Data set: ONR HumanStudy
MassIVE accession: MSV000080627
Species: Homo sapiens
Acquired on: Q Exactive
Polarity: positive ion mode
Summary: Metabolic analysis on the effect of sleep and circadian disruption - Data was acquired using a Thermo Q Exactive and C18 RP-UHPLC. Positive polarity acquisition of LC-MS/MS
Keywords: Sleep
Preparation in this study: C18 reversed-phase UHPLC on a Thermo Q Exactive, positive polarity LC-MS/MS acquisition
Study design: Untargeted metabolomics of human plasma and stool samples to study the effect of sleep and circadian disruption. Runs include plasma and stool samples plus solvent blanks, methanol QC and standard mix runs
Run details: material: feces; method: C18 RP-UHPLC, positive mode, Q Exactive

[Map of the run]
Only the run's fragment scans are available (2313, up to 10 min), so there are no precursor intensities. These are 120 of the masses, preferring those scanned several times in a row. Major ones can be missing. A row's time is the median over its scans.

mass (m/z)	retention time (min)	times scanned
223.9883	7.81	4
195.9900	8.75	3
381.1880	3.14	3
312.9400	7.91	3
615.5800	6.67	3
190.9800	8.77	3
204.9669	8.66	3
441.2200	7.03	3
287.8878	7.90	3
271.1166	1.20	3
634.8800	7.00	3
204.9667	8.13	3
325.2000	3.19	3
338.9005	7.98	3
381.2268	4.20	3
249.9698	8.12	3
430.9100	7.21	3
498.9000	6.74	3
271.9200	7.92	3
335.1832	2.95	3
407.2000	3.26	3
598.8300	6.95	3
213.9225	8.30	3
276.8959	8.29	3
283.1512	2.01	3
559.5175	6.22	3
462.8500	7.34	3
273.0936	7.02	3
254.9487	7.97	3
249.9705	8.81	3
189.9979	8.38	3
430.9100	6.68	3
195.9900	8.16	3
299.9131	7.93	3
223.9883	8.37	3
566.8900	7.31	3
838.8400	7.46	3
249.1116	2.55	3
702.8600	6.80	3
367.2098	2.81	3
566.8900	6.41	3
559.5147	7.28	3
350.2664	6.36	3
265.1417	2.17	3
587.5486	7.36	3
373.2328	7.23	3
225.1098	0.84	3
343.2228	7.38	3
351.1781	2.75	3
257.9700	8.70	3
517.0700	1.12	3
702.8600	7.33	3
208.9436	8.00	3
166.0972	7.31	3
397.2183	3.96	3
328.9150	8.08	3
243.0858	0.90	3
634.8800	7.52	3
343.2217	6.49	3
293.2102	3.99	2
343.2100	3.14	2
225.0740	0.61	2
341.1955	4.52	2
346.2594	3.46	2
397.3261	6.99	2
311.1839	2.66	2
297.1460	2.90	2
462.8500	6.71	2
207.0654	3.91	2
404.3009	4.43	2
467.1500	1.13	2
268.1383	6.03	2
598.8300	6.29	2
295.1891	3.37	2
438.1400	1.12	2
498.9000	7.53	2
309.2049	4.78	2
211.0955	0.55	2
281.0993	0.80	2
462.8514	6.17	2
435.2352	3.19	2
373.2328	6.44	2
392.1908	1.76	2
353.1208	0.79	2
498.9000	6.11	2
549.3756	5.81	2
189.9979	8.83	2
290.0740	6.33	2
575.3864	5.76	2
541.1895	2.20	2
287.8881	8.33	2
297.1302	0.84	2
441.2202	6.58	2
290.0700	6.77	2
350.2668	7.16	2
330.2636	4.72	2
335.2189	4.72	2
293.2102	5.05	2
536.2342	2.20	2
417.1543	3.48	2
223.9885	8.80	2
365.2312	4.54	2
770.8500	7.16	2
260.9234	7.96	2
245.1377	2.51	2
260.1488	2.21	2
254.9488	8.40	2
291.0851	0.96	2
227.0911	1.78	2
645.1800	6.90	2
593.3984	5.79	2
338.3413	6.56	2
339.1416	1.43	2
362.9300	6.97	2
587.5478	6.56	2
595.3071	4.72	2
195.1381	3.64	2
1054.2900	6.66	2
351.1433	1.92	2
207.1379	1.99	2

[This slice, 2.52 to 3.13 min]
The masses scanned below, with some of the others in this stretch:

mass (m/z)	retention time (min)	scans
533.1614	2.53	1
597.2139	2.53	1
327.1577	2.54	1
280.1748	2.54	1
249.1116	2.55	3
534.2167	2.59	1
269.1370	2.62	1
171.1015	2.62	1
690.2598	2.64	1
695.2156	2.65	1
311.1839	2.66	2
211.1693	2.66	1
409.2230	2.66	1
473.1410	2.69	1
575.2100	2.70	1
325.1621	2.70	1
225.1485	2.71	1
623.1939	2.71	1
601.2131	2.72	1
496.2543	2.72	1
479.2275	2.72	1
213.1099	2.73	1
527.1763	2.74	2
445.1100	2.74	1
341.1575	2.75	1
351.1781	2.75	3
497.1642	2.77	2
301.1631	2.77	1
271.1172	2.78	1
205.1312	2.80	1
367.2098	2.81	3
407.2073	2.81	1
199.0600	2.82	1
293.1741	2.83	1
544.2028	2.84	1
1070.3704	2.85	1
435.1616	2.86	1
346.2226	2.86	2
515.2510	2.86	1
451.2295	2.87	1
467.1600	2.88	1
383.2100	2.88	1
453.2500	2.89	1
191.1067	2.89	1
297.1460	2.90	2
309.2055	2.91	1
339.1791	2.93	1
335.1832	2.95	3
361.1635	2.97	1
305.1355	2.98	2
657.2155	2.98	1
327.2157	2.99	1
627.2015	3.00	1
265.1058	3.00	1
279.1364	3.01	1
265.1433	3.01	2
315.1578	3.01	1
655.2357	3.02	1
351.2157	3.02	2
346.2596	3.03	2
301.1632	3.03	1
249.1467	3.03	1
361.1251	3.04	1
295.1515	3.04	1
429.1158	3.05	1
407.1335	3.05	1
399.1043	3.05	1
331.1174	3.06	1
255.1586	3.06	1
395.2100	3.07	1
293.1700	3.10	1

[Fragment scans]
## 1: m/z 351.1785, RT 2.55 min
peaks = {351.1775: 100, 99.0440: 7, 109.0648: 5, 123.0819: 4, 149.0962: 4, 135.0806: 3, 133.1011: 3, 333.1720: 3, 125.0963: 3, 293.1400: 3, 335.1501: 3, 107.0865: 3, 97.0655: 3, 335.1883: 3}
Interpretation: Ion C17H28NaO6+, likely [M+Na]+ of C17H28O6; structure open. A better scan would help confirm this.
Annotated peaks:
  97.0655 C6H9O+
  99.0440 C5H7O2+
  107.0865 C8H11+
  109.0648 C7H9O+
  133.1011 C10H13+
  135.0806 C9H11O+
  149.0962 C10H13O+
  351.1775 C17H28NaO6+ (precursor)

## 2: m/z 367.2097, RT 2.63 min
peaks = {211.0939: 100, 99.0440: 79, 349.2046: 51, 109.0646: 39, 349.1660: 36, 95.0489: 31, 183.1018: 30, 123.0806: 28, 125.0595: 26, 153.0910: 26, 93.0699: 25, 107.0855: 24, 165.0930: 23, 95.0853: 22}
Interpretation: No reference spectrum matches. No confident formula. Small ions: 107.0855 C8H11+, 95.0853 C7H11+, 93.0699 C7H9+.

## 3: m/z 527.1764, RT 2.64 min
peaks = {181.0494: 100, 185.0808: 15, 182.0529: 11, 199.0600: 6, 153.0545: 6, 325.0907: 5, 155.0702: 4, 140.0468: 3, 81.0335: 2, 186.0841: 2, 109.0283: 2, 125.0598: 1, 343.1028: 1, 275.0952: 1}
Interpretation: Tentatively COc1cc(C(=O)OCC2OC(Oc3cc(OC)c(OC)c(OC)c3)C(O)C(O)C2O)cc(OC)c1O or a related isomer (C24H30O13, [M+H]+). Class: Tannins.
Ranked candidates for C24H30O13 [M+H]+:
  COc1cc(C(=O)OCC2OC(Oc3cc(OC)c(OC)c(OC)c3)C(O)C(O)C2O)cc(OC)c1O, p=0.12
  COc1cc(OC)c(OC2OC(COC(=O)c3cc(OC)c(O)c(OC)c3)C(O)C(O)C2O)c(OC)c1 (in silico), p=0.04
  none of these, p=0.84
Annotated peaks:
  153.0545 C8H9O3+
  155.0702 C8H11O3+
  181.0494 C9H9O4+
  185.0808 C9H13O4+
  199.0600 C9H11O5+
  325.0907 C15H17O8+

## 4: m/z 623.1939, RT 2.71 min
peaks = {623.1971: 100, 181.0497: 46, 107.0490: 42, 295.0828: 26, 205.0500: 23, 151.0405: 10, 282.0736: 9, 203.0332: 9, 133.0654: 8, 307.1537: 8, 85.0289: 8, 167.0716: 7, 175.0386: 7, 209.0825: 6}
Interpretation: Best ion formula, uncertain: C27H36NaO15+. This ion alone may not settle the call.
Annotated peaks:
  85.0289 C4H5O2+
  107.0490 C7H7O+
  133.0654 C9H9O+
  167.0716 C9H11O3+
  175.0386 C10H7O3+
  181.0497 C9H9O4+
  203.0332 C11H7O4+
  205.0500 C11H9O4+
  209.0825 C11H13O4+
  295.0828 C14H15O7+
  623.1971 C27H36NaO15+ (precursor)

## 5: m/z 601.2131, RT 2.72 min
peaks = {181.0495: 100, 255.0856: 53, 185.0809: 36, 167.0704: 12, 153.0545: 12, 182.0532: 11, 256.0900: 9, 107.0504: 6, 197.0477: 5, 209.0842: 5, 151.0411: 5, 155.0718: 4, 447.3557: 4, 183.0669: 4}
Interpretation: Best ion formula, uncertain: C27H37O15+.
Annotated peaks:
  107.0504 C7H7O+
  153.0545 C8H9O3+
  167.0704 C9H11O3+
  181.0495 C9H9O4+
  185.0809 C9H13O4+
  255.0856 C12H15O6+

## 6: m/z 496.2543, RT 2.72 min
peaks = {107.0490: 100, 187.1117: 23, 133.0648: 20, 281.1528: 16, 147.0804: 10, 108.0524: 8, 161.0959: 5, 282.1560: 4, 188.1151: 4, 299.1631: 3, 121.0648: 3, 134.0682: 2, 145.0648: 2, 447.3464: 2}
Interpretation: Tentatively OCC1OC(OC(CCc2ccc(O)cc2)CC(O)CCc2ccc(O)cc2)C(O)C(O)C1O or a related isomer (C25H34O9, [M+NH4]+).
Annotated peaks:
  107.0490 C7H7O+
  133.0648 C9H9O+
  147.0804 C10H11O+
  161.0959 C11H13O+
  187.1117 C13H15O+

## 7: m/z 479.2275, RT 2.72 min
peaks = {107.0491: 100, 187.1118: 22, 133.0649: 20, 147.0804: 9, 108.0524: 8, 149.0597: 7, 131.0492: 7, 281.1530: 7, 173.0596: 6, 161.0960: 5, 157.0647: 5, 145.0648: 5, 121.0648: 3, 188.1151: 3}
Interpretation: Elutes with scan 6, and together they fit one molecule, C25H34O9, as [M+NH4]+ there and [M+H]+ here. Tentatively OCC1OC(OC(CCc2ccc(O)cc2)CC(O)CCc2ccc(O)cc2)C(O)C(O)C1O or a related isomer (C25H34O9, [M+H]+).
Annotated peaks:
  107.0491 C7H7O+
  131.0492 C9H7O+
  133.0649 C9H9O+
  145.0648 C10H9O+
  147.0804 C10H11O+
  149.0597 C9H9O2+
  157.0647 C11H9O+
  161.0960 C11H13O+
  173.0596 C11H9O2+
  187.1118 C13H15O+
  281.1530 C19H21O2+

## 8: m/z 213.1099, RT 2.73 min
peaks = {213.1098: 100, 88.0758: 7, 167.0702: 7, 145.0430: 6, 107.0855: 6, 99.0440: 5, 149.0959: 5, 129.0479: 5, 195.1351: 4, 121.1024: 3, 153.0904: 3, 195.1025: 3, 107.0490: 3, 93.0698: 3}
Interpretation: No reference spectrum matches. No confident formula. Small ions: 88.0758 C4H10NO+.

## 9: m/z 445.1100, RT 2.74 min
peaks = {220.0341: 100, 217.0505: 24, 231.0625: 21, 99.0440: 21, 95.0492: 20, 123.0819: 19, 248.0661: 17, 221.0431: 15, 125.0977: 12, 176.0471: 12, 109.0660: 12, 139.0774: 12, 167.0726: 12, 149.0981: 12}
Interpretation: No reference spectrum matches. No confident formula. Small ions: 109.0660 C7H9O+.

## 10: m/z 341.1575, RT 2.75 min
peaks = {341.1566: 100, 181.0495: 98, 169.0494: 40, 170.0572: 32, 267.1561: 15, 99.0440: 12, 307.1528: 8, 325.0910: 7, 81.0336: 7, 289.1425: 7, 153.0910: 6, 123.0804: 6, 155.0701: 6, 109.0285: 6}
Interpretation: Best ion formula, uncertain: C15H26NaO7+. This ion alone may not settle the call.
Annotated peaks:
  81.0336 C5H5O+
  99.0440 C5H7O2+
  109.0285 C6H5O2+
  153.0910 C9H13O2+
  155.0701 C8H11O3+
  169.0494 C8H9O4+
  181.0495 C9H9O4+
  267.1561 C13H24NaO4+ loss of C2H2O3
  341.1566 C15H26NaO7+ (precursor)

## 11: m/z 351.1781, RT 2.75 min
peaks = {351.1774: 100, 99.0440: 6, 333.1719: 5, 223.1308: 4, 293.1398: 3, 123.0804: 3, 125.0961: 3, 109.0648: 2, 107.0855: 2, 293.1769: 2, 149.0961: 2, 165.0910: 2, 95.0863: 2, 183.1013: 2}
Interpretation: Ion C17H28NaO6+, likely [M+Na]+ of C17H28O6; structure open.
Annotated peaks:
  95.0863 C7H11+
  99.0440 C5H7O2+
  107.0855 C8H11+
  109.0648 C7H9O+
  149.0961 C10H13O+
  165.0910 C10H13O2+
  183.1013 C10H15O3+
  223.1308 C11H20NaO3+
  293.1769 C17H25O4+
  351.1774 C17H28NaO6+ (precursor)

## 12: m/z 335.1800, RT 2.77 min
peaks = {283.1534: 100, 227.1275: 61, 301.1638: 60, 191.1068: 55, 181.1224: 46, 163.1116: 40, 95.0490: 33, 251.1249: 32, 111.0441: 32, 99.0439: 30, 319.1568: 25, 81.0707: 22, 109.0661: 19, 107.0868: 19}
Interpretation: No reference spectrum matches. No confident formula. Small ions: 107.0868 C8H11+, 81.0707 C6H9+.

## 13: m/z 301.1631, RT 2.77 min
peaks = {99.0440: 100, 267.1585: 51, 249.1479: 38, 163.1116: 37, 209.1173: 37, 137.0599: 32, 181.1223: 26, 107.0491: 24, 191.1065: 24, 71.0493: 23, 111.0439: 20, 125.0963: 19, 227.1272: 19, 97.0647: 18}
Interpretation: Best ion formula, uncertain: C15H25O6+. A better scan would help confirm this.
Annotated peaks:
  71.0493 C4H7O+
  97.0647 C6H9O+
  99.0440 C5H7O2+
  107.0491 C7H7O+
  111.0439 C6H7O2+
  137.0599 C8H9O2+
  163.1116 C11H15O+
  181.1223 C11H17O2+
  191.1065 C12H15O2+
  209.1173 C12H17O3+ loss of C3H8O3
  227.1272 C12H19O4+ loss of C3H6O2

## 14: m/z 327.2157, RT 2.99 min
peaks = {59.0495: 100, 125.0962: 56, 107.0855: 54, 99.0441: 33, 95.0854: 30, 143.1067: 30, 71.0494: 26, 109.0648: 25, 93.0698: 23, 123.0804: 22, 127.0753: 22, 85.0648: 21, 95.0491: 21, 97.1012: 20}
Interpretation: Ion C18H31O5+, likely [M+H]+ of C18H30O5; structure open.
Annotated peaks:
  59.0495 C3H7O+
  71.0494 C4H7O+
  85.0648 C5H9O+
  93.0698 C7H9+
  95.0491 C6H7O+
  95.0854 C7H11+
  97.1012 C7H13+
  99.0441 C5H7O2+
  107.0855 C8H11+
  109.0648 C7H9O+
  127.0753 C7H11O2+
  143.1067 C8H15O2+

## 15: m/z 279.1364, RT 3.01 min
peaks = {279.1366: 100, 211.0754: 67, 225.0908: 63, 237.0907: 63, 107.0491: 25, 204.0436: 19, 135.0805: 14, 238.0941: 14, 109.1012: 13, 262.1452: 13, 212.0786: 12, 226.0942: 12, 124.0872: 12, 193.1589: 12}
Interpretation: Ion C19H19O2+, likely [M+H]+ of C19H18O2; structure open.
Ranked candidates for C19H18O2 [M+H]+:
  Oc1ccc2cc1Oc1ccc(cc1)CCC=CC=CC2, p=0.38
  Oc1ccc2cc1-c1cc(ccc1O)CCC=CC=CC2, p=0.03
  none of these, p=0.59
Annotated peaks:
  107.0491 C7H7O+
  109.1012 C8H13+
  135.0805 C9H11O+
  211.0754 C14H11O2+ loss of C5H8
  225.0908 C15H13O2+ loss of C4H6
  237.0907 C16H13O2+ loss of C3H6
  279.1366 C19H19O2+ (precursor)

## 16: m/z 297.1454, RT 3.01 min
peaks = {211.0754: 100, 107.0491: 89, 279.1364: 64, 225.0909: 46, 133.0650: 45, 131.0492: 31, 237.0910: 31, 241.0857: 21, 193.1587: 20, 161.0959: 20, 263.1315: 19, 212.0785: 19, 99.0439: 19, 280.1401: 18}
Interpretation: Ion C19H21O3+, likely [M+H]+ of C19H20O3; structure open.
Ranked candidates for C19H20O3 [M+H]+:
  Acerogenin L, O=C1CCCCc2ccc(cc2)Oc2cc(ccc2O)CC1, p=0.06
  Oc1ccc2cc1Oc1ccc(cc1)CCC(O)CCC=C2 (in silico), p=0.04
  none of these, p=0.90
Annotated peaks:
  99.0439 C5H7O2+
  107.0491 C7H7O+
  131.0492 C9H7O+
  133.0650 C9H9O+
  161.0959 C11H13O+
  211.0754 C14H11O2+ loss of C5H10O
  225.0909 C15H13O2+ loss of C4H8O
  237.0910 C16H13O2+ loss of C3H8O
  241.0857 C15H13O3+ loss of C4H8
  279.1364 C19H19O2+ loss of H2O

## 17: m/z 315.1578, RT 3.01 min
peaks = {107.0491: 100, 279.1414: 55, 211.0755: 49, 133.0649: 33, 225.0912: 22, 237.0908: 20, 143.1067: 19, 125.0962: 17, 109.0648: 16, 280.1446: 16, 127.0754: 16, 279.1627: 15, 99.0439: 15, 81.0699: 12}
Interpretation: Tentatively Oc1ccc2cc1Oc1ccc(cc1)CCC(O)CC(O)CC2 or a related isomer (C19H22O4, [M+H]+).
Ranked candidates for C19H22O4 [M+H]+:
  Oc1ccc2cc1Oc1ccc(cc1)CCC(O)CC(O)CC2, p=0.19
  Oc1ccc2cc1Oc1ccc(cc1)C(O)CC(O)CCCC2, p=0.03
  none of these, p=0.78
Annotated peaks:
  81.0699 C6H9+
  99.0439 C5H7O2+
  107.0491 C7H7O+
  109.0648 C7H9O+
  127.0754 C7H11O2+
  133.0649 C9H9O+
  143.1067 C8H15O2+
  211.0755 C14H11O2+
  225.0912 C15H13O2+ loss of C4H10O2
  237.0908 C16H13O2+

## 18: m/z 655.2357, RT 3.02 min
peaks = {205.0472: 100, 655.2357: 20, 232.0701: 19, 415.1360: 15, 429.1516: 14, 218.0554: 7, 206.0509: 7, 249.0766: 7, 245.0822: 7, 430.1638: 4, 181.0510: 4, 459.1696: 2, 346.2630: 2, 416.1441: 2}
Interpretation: Ion C32H40NaO13+, likely [M+Na]+ of C32H40O13; structure open.
Ranked candidates for C32H40O13 [M+Na]+:
  COc1cc(C(O)C(CO)Oc2c(OC)cc(C(O)C(CO)Oc3c(OC)cc(C=CCO)cc3OC)cc2OC)ccc1O (in silico), p=0.08
  COc1cc(C(O)C(CO)Oc2c(OC)cc(C=CCO)cc2OC)ccc1OC(CO)C(O)c1cc(OC)c(O)c(OC)c1 (in silico), p=0.03
  none of these, p=0.89
Annotated peaks:
  205.0472 C9H10NaO4+
  245.0822 C14H13O4+
  249.0766 C13H13O5+
  655.2357 C32H40NaO13+ (precursor)

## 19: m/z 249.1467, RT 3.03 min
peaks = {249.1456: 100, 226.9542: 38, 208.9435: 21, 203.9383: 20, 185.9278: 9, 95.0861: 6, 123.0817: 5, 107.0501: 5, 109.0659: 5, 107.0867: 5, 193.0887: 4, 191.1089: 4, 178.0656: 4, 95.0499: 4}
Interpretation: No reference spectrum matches. No confident formula. Small ions: 109.0659 C7H9O+, 107.0867 C8H11+, 95.0861 C7H11+, 95.0499 C6H7O+.

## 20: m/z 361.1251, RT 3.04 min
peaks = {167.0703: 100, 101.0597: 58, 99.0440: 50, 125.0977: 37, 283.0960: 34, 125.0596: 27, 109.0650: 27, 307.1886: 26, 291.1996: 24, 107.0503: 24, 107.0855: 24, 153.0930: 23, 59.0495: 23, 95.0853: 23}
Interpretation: Best ion formula, uncertain: C19H21O7+.
Annotated peaks:
  59.0495 C3H7O+
  95.0853 C7H11+
  99.0440 C5H7O2+
  101.0597 C5H9O2+
  107.0503 C7H7O+
  107.0855 C8H11+
  109.0650 C7H9O+
  125.0596 C7H9O2+
  167.0703 C9H11O3+
  283.0960 C17H15O4+ loss of C2H6O3

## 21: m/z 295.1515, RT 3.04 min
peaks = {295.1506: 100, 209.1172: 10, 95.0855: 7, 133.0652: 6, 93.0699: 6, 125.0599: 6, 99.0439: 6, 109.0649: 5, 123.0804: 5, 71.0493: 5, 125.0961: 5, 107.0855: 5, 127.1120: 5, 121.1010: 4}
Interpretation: Best ion formula, uncertain: C14H24NaO5+.
Annotated peaks:
  71.0493 C4H7O+
  93.0699 C7H9+
  95.0855 C7H11+
  99.0439 C5H7O2+
  107.0855 C8H11+
  109.0649 C7H9O+
  121.1010 C9H13+
  125.0599 C7H9O2+
  127.1120 C8H15O+
  133.0652 C9H9O+
  209.1172 C12H17O3+
  295.1506 C14H24NaO5+ (precursor)

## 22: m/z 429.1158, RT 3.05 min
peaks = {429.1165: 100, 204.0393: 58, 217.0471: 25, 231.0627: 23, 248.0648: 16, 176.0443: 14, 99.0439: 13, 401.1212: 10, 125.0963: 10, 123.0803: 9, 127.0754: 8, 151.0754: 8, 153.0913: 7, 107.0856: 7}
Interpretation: Ion C20H22NaO9+, likely [M+Na]+ of C20H22O9; structure open.
Ranked candidates for C20H22O9 [M+Na]+:
  COc1cc(C(=O)C(CO)Oc2c(OC)cc(C=O)cc2OC)cc(OC)c1O (in silico), p=0.13
  none of these, p=0.87
Annotated peaks:
  99.0439 C5H7O2+
  107.0856 C8H11+
  127.0754 C7H11O2+
  151.0754 C9H11O2+
  153.0913 C9H13O2+
  217.0471 C10H10NaO4+
  231.0627 C11H12NaO4+
  401.1212 C19H22NaO8+ loss of CO
  429.1165 C20H22NaO9+ (precursor)

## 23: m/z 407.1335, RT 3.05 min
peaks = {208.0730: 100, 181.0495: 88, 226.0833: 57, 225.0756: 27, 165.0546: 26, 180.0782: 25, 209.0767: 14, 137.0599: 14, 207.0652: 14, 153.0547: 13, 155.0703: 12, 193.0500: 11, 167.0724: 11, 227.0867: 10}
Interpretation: Appears at about the same time as scan 22, and together they fit one molecule, C20H22O9, as [M+Na]+ there and [M+H]+ here. So this ion is probably C20H23O9+.
Ranked candidates for C20H22O9 [M+H]+:
  COc1cc(C(=O)C(CO)Oc2c(OC)cc(C=O)cc2OC)cc(OC)c1O (in silico), p=0.13
  none of these, p=0.87
Annotated peaks:
  137.0599 C8H9O2+
  153.0547 C8H9O3+
  155.0703 C8H11O3+
  165.0546 C9H9O3+
  181.0495 C9H9O4+
  193.0500 C10H9O4+
  207.0652 C11H11O4+
  225.0756 C11H13O5+

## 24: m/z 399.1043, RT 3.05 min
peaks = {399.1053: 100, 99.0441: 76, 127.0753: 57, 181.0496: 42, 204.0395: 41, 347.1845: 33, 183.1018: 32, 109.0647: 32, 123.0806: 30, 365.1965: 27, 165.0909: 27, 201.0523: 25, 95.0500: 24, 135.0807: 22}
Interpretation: Ion C19H20NaO8+, likely [M+Na]+ of C19H20O8; structure open.
Annotated peaks:
  95.0500 C6H7O+
  99.0441 C5H7O2+
  109.0647 C7H9O+
  127.0753 C7H11O2+
  135.0807 C9H11O+
  165.0909 C10H13O2+
  181.0496 C9H9O4+
  183.1018 C10H15O3+
  201.0523 C10H10NaO3+
  399.1053 C19H20NaO8+ (precursor)

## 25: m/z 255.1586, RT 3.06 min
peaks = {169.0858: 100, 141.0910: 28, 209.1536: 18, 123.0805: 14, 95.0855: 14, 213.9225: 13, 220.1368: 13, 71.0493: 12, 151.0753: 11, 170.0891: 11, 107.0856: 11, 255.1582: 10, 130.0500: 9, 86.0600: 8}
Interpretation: Ion C14H23O4+, likely [M+H]+ of C14H22O4; structure open.
Annotated peaks:
  71.0493 C4H7O+
  95.0855 C7H11+
  107.0856 C8H11+
  141.0910 C8H13O2+
  151.0753 C9H11O2+
  169.0858 C9H13O3+ loss of C5H10O
  209.1536 C13H21O2+ loss of CH2O2
  255.1582 C14H23O4+ (precursor)

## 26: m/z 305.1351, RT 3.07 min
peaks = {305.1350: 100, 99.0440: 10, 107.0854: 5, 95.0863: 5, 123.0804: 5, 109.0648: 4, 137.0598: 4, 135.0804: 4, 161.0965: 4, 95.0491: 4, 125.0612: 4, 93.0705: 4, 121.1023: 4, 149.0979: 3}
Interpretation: Ion C15H22NaO5+, likely [M+Na]+ of C15H22O5; structure open. A better scan would help confirm this.
Annotated peaks:
  93.0705 C7H9+
  95.0491 C6H7O+
  95.0863 C7H11+
  99.0440 C5H7O2+
  107.0854 C8H11+
  109.0648 C7H9O+
  121.1023 C9H13+
  135.0804 C9H11O+
  137.0598 C8H9O2+
  161.0965 C11H13O+
  305.1350 C15H22NaO5+ (precursor)

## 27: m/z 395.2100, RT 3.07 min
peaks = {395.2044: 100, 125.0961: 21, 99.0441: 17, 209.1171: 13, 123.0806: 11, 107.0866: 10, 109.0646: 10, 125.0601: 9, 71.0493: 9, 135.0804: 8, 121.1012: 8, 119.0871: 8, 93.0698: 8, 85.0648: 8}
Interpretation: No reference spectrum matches. No confident formula. Small ions: 121.1012 C9H13+, 107.0866 C8H11+, 93.0698 C7H9+.

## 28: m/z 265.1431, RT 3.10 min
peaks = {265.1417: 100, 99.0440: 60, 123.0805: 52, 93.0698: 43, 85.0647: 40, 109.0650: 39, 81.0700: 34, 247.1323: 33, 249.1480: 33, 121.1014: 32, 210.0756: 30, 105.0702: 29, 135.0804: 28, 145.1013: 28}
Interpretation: The ion is C15H21O4+.
Annotated peaks:
  81.0700 C6H9+
  85.0647 C5H9O+
  93.0698 C7H9+
  99.0440 C5H7O2+
  105.0702 C8H9+
  109.0650 C7H9O+
  121.1014 C9H13+
  135.0804 C9H11O+
  145.1013 C11H13+
  247.1323 C15H19O3+ loss of H2O
  265.1417 C15H21O4+ (precursor)

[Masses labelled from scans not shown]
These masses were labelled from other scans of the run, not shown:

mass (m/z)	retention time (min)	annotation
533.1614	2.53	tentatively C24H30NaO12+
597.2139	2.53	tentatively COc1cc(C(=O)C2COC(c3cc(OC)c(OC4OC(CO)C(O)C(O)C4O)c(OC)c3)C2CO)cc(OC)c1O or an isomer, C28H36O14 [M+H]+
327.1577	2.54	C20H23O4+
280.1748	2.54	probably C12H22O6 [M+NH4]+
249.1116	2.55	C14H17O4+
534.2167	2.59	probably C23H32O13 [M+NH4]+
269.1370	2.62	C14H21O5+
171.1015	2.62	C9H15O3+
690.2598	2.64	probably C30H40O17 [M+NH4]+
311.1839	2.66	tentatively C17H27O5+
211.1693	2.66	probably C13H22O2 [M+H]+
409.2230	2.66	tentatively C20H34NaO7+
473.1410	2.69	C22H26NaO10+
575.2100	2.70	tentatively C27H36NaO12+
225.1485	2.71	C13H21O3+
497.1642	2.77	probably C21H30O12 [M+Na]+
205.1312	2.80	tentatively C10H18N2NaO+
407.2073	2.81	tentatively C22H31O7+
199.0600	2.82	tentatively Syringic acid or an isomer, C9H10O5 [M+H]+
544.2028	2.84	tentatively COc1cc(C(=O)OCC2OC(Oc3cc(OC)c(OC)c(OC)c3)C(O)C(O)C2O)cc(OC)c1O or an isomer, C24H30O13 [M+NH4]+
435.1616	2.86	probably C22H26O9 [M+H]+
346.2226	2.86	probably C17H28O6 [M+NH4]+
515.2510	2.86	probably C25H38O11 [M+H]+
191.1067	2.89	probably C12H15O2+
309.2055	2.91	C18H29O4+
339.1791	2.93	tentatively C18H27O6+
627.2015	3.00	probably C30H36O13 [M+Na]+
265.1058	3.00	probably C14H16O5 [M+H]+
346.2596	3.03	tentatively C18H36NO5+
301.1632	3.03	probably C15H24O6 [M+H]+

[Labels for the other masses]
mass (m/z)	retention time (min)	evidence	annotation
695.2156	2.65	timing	probably [M+Na]+ of the molecule that gives 690.2598 (C30H40O17)
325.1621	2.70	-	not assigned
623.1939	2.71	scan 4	tentatively C27H36NaO15+
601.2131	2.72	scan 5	tentatively C27H37O15+
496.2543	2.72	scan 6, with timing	probably [M+NH4]+ of the molecule that gives 479.2275 (C25H34O9)
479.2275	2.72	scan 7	tentatively OCC1OC(OC(CCc2ccc(O)cc2)CC(O)CCc2ccc(O)cc2)C(O)C(O)C1O or an isomer, C25H34O9 [M+H]+
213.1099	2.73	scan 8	not assigned
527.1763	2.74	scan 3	tentatively COc1cc(C(=O)OCC2OC(Oc3cc(OC)c(OC)c(OC)c3)C(O)C(O)C2O)cc(OC)c1O or an isomer, C24H30O13 [M+H]+
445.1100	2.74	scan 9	not assigned
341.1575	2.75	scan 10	tentatively C15H26NaO7+
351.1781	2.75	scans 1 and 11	probably C17H28O6 [M+Na]+
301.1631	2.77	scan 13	tentatively C15H25O6+
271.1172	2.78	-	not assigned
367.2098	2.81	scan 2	not assigned
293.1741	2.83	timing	probably [M+H-2H2O]+ of the molecule that gives 351.1781 (C17H28O6)
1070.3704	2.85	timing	probably [2M+NH4]+ of the molecule that gives 544.2028 (C24H30O13)
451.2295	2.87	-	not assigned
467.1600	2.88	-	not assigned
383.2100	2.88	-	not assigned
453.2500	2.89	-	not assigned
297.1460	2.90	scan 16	probably C19H20O3 [M+H]+
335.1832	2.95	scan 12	not assigned
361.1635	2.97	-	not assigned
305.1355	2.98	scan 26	probably C15H22O5 [M+Na]+
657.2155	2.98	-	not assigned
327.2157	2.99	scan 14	probably C18H30O5 [M+H]+
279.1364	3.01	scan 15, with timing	probably [M+H-2H2O]+ of the molecule that gives 315.1578 (tentatively Oc1ccc2cc1Oc1ccc(cc1)CCC(O)CC(O)CC2 or an isomer)
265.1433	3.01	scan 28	C15H21O4+
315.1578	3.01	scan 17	tentatively Oc1ccc2cc1Oc1ccc(cc1)CCC(O)CC(O)CC2 or an isomer, C19H22O4 [M+H]+
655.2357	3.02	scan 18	probably C32H40O13 [M+Na]+
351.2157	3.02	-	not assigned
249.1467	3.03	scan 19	not assigned
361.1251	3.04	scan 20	tentatively C19H21O7+
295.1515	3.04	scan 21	tentatively C14H24NaO5+
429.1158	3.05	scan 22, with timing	probably [M+Na]+ of the molecule that gives 407.1335 (C20H22O9)
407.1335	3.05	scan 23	probably C20H22O9 [M+H]+
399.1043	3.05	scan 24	probably C19H20O8 [M+Na]+
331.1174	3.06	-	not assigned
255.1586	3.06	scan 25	probably C14H22O4 [M+H]+
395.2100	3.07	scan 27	not assigned
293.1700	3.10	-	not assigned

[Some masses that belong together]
- At 2.64 min, 2 masses probably come from one molecule, C30H40O17: 690.2598 [M+NH4]+ and 695.2156 [M+Na]+.
- At 2.72 min, 2 masses probably come from one molecule, tentatively OCC1OC(OC(CCc2ccc(O)cc2)CC(O)CCc2ccc(O)cc2)C(O)C(O)C1O or an isomer (C25H34O9): 479.2275 [M+H]+ and 496.2543 [M+NH4]+.
- At 2.75 min, 2 masses probably come from one molecule, C17H28O6: 351.1781 [M+Na]+ and 293.1741 [M+H-2H2O]+.
- At 2.84 min, 2 masses probably come from one molecule, tentatively COc1cc(C(=O)OCC2OC(Oc3cc(OC)c(OC)c(OC)c3)C(O)C(O)C2O)cc(OC)c1O or an isomer (C24H30O13): 544.2028 [M+NH4]+ and 1070.3704 [2M+NH4]+.
- At 3.01 min, 2 masses probably come from one molecule, tentatively Oc1ccc2cc1Oc1ccc(cc1)CCC(O)CC(O)CC2 or an isomer (C19H22O4): 315.1578 [M+H]+ and 279.1364 [M+H-2H2O]+.
- At 3.05 min, 2 masses probably come from one molecule, C20H22O9: 407.1335 [M+H]+ and 429.1158 [M+Na]+.